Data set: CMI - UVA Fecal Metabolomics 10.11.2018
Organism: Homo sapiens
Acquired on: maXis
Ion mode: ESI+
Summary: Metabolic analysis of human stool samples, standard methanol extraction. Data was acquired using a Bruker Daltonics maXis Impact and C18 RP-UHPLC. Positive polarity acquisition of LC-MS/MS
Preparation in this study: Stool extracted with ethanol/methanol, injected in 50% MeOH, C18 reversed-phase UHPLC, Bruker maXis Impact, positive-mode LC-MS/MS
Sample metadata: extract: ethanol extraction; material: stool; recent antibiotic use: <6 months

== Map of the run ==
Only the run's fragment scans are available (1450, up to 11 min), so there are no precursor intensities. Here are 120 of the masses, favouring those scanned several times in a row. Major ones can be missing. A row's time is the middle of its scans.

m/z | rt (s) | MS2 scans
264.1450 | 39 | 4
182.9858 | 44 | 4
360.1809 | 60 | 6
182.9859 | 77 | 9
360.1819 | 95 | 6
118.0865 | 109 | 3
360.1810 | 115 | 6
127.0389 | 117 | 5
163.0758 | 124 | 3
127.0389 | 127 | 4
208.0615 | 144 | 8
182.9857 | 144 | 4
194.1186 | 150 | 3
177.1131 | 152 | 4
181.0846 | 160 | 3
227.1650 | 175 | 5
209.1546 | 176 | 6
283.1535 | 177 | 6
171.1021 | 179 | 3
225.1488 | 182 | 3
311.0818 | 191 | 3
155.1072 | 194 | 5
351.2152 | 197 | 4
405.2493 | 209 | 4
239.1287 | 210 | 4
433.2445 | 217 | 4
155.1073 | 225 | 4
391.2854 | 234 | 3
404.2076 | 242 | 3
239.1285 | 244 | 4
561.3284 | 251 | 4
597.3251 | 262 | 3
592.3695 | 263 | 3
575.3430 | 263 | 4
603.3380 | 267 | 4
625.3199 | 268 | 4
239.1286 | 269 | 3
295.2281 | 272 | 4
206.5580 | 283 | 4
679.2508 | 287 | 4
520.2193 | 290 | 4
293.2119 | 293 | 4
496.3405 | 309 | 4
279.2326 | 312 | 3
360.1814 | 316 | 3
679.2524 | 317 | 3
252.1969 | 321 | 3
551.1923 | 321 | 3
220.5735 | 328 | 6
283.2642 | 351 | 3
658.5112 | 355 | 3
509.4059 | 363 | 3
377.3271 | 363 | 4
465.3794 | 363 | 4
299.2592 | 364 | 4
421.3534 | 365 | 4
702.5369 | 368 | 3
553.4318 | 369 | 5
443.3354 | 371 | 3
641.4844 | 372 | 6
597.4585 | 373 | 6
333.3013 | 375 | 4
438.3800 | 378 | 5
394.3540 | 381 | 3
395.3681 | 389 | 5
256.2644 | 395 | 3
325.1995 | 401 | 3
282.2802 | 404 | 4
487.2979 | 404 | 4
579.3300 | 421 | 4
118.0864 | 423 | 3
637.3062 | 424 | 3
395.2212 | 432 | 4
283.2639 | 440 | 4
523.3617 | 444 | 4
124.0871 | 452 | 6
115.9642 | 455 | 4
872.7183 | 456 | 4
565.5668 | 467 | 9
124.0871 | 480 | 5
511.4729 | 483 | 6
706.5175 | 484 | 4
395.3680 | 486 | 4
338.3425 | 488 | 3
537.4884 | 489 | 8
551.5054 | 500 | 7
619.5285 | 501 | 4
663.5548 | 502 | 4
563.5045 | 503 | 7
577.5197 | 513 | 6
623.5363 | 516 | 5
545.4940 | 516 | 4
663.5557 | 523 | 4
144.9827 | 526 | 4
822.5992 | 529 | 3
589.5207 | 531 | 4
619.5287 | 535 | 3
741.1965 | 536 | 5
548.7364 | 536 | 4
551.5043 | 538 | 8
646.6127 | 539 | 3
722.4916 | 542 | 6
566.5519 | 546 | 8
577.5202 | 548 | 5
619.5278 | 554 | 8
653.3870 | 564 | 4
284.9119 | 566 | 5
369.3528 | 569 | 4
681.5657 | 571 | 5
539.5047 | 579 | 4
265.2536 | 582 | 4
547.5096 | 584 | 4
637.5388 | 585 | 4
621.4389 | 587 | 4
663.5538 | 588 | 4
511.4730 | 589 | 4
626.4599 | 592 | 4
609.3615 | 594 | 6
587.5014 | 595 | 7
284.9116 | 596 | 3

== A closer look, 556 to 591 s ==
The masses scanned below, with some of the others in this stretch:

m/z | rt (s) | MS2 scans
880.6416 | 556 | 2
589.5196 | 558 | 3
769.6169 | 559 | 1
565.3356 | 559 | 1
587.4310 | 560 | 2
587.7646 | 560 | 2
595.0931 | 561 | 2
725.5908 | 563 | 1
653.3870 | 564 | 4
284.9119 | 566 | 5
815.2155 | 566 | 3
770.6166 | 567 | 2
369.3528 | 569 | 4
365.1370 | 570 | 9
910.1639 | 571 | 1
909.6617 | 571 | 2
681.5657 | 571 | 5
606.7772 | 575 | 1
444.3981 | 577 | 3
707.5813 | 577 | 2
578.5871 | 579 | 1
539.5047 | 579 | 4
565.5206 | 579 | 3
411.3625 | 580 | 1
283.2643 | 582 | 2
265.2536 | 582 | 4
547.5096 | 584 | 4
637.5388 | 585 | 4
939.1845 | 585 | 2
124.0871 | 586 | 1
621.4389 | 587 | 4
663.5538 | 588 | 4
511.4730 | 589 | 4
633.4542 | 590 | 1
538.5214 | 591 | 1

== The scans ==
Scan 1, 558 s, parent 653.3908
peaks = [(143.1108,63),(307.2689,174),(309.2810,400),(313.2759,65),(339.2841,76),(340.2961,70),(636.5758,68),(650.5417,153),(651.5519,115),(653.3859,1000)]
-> Unassigned.

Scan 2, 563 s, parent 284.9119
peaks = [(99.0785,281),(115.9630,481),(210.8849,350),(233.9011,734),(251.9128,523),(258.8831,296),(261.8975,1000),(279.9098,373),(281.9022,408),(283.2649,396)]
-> Likely inorganic or metal-containing ion.

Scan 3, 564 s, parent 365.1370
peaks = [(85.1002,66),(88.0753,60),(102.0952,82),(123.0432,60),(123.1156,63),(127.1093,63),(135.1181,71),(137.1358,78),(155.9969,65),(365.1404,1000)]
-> Low-mass fragments fit 88.0753 C4H10NO+.

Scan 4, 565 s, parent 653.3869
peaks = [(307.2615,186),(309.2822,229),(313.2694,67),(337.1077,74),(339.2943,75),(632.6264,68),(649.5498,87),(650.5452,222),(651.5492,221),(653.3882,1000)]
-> No confident match or formula.

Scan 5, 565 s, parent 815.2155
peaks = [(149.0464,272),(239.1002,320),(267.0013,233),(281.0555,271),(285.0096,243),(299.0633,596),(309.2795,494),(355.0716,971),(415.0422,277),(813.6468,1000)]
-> Likely siloxane background ion.

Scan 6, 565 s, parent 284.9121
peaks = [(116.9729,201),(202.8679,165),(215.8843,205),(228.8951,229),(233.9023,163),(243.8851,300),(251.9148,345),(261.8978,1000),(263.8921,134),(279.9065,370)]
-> Likely inorganic or metal-containing ion.

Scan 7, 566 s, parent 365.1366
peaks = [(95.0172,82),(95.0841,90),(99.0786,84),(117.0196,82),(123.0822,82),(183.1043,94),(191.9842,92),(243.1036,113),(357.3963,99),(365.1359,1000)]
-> Ion formula probably C20H22NaO5+. This scan alone may not settle the call.

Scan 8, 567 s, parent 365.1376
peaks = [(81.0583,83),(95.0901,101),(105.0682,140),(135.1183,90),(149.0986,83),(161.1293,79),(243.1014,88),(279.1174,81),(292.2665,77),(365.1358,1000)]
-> Ion formula probably C20H22NaO5+.

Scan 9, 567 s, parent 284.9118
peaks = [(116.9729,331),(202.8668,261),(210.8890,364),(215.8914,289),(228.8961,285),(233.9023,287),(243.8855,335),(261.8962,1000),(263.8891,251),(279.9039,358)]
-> Likely inorganic or metal-containing ion.

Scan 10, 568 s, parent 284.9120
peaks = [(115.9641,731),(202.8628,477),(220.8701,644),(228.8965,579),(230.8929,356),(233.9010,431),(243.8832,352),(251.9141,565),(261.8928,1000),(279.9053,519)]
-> Likely inorganic or metal-containing ion.

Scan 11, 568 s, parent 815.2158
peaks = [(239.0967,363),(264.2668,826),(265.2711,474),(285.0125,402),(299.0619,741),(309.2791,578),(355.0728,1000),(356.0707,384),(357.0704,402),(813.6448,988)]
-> Likely siloxane background ion.

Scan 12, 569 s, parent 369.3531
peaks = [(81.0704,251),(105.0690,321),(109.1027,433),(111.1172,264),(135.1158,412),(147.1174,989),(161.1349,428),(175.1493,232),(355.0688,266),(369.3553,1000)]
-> Low-mass fragments fit 147.1174 C11H15+, 111.1172 C8H15+, 81.0704 C6H9+.

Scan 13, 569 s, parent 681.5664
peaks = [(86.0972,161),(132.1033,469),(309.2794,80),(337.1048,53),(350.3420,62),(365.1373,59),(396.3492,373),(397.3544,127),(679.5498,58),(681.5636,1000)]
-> Low-mass fragments fit 86.0972 C5H12N+. Often a marker: 86.0972 (leucine or isoleucine immonium); isomers are possible.

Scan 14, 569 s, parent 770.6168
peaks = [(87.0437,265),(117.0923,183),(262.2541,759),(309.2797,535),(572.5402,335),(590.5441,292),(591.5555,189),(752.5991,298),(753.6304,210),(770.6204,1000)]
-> Ion C44H84NO9+, likely [M+H]+ of C44H83NO9; structure open.
Assigned peaks:
87.0437 C4H7O2+
262.2541 C18H32N+
309.2797 C20H37O2+
572.5402 C38H70NO2+
590.5441 C42H70O+•
770.6204 C44H84NO9+ precursor

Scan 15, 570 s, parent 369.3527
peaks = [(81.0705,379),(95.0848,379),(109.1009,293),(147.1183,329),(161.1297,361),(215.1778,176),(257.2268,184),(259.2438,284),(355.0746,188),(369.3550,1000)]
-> Low-mass fragments fit 109.1009 C8H13+, 81.0705 C6H9+.

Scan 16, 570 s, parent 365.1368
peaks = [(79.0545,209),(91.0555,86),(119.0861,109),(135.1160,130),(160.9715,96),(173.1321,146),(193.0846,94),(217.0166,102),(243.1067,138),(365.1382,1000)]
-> Ion formula probably C20H22NaO5+.

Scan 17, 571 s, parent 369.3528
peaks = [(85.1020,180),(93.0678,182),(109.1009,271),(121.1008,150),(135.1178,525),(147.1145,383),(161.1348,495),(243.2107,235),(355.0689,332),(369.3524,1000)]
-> Ion formula C27H45+; adduct and structure open.

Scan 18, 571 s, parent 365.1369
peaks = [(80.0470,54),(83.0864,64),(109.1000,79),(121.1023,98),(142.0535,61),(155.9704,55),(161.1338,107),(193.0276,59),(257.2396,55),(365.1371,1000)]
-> Ion formula probably C20H22NaO5+. This scan alone may not settle the call.

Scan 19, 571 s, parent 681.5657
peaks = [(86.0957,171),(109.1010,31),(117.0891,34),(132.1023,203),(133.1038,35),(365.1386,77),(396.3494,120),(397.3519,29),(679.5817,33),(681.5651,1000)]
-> Low-mass fragments fit 132.1023 C6H14NO2+, 109.1010 C8H13+.

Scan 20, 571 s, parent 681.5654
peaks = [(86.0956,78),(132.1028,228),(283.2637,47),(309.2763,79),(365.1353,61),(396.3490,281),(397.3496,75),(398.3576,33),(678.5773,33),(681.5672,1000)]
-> Low-mass fragments fit 132.1028 C6H14NO2+.

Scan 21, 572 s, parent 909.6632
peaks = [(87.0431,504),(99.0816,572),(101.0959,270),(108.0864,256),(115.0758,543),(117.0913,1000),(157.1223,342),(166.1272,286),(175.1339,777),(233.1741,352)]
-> Low-mass fragments fit 157.1223 C9H17O2+, 117.0913 C6H13O2+, 115.0758 C6H11O2+.

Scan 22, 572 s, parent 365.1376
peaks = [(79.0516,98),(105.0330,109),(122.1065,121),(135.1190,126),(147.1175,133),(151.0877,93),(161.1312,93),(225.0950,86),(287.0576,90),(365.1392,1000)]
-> Low-mass fragments fit 147.1175 C11H15+.

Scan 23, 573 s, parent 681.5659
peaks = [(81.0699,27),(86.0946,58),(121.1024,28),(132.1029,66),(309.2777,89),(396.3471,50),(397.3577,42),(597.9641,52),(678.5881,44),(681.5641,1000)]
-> Low-mass fragments fit 81.0699 C6H9+.

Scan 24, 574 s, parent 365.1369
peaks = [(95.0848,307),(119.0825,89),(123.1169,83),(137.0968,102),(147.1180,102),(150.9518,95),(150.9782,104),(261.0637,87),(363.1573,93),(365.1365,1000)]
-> Ion formula probably C20H22NaO5+.

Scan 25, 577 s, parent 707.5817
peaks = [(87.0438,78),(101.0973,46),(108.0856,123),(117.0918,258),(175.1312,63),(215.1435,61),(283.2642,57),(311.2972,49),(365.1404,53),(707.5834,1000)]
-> Low-mass fragments fit 117.0918 C6H13O2+, 87.0438 C4H7O2+.

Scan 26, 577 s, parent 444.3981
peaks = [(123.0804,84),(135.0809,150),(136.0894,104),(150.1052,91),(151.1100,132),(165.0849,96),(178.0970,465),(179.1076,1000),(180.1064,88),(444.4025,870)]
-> Low-mass fragments fit 135.0809 C9H11O+, 123.0804 C8H11O+.

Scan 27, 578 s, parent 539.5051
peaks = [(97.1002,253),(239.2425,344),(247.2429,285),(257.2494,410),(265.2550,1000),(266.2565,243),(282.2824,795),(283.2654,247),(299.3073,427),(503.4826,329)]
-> Ion formula C34H67O4+; adduct and structure open. This scan alone may not settle the call.

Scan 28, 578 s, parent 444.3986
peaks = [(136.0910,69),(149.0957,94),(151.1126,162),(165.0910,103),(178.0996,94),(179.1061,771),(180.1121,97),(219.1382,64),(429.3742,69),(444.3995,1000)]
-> Low-mass fragments fit 151.1126 C10H15O+.

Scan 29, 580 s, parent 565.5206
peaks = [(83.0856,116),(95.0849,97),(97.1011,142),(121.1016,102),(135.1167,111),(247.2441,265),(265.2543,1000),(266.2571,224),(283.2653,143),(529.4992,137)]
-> Ion formula C36H69O4+; adduct and structure open.

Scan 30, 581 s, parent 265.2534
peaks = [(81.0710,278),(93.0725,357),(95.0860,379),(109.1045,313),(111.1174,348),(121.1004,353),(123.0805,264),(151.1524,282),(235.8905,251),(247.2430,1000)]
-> Mass differences fit H2O to 247.2430. Low-mass fragments fit 123.0805 C8H11O+, 111.1174 C8H15+, 95.0860 C7H11+.

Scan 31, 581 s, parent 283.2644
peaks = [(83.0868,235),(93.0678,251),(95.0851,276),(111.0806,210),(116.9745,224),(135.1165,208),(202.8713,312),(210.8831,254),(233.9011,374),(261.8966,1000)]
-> Ion formula probably C18H35O2+. Possibly formed in the source. Some main peaks are unassigned, so the spectrum may be mixed.

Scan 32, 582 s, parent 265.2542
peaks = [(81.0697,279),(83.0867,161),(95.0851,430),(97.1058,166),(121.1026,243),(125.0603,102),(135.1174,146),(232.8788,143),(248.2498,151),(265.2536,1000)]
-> Ion formula probably C18H33O+. Possibly formed in the source.

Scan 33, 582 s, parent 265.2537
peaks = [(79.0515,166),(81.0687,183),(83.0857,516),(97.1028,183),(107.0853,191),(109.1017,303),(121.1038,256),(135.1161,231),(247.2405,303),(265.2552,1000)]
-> Low-mass fragments fit 109.1017 C8H13+, 107.0853 C8H11+, 83.0857 C6H11+.

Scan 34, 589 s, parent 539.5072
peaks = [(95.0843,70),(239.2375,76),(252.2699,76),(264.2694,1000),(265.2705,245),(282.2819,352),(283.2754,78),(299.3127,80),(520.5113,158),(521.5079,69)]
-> Ion formula probably C34H67O4+. This scan alone may not settle the call. Some main peaks are unassigned, so the spectrum may be mixed.

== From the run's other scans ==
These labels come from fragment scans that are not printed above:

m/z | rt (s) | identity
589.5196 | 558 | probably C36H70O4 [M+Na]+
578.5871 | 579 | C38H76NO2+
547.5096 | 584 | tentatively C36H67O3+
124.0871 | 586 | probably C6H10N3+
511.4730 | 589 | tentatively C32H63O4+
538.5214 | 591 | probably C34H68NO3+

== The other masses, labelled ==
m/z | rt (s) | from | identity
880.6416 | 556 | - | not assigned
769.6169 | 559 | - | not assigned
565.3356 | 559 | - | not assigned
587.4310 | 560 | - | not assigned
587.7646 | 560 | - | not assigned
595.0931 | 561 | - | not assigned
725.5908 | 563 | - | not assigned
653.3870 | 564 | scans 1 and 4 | not assigned
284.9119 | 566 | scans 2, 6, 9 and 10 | probably an inorganic or metal-containing ion
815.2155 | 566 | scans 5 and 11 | probably a siloxane background ion
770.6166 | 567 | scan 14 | probably C44H83NO9 [M+H]+
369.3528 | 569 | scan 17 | probably C27H45+
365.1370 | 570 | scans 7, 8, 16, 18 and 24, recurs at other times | tentatively C20H22NaO5+ (perhaps background, or a peak's tail)
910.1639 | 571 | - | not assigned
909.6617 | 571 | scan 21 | not assigned
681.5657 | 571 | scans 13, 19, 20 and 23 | not assigned
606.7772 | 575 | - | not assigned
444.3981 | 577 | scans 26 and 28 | not assigned
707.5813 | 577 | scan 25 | not assigned
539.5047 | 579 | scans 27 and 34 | probably C34H67O4+
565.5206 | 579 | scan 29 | probably C36H69O4+
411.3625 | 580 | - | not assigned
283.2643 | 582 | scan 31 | tentatively C18H35O2+ (the spectrum may be mixed)
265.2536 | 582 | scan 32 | tentatively C18H33O+
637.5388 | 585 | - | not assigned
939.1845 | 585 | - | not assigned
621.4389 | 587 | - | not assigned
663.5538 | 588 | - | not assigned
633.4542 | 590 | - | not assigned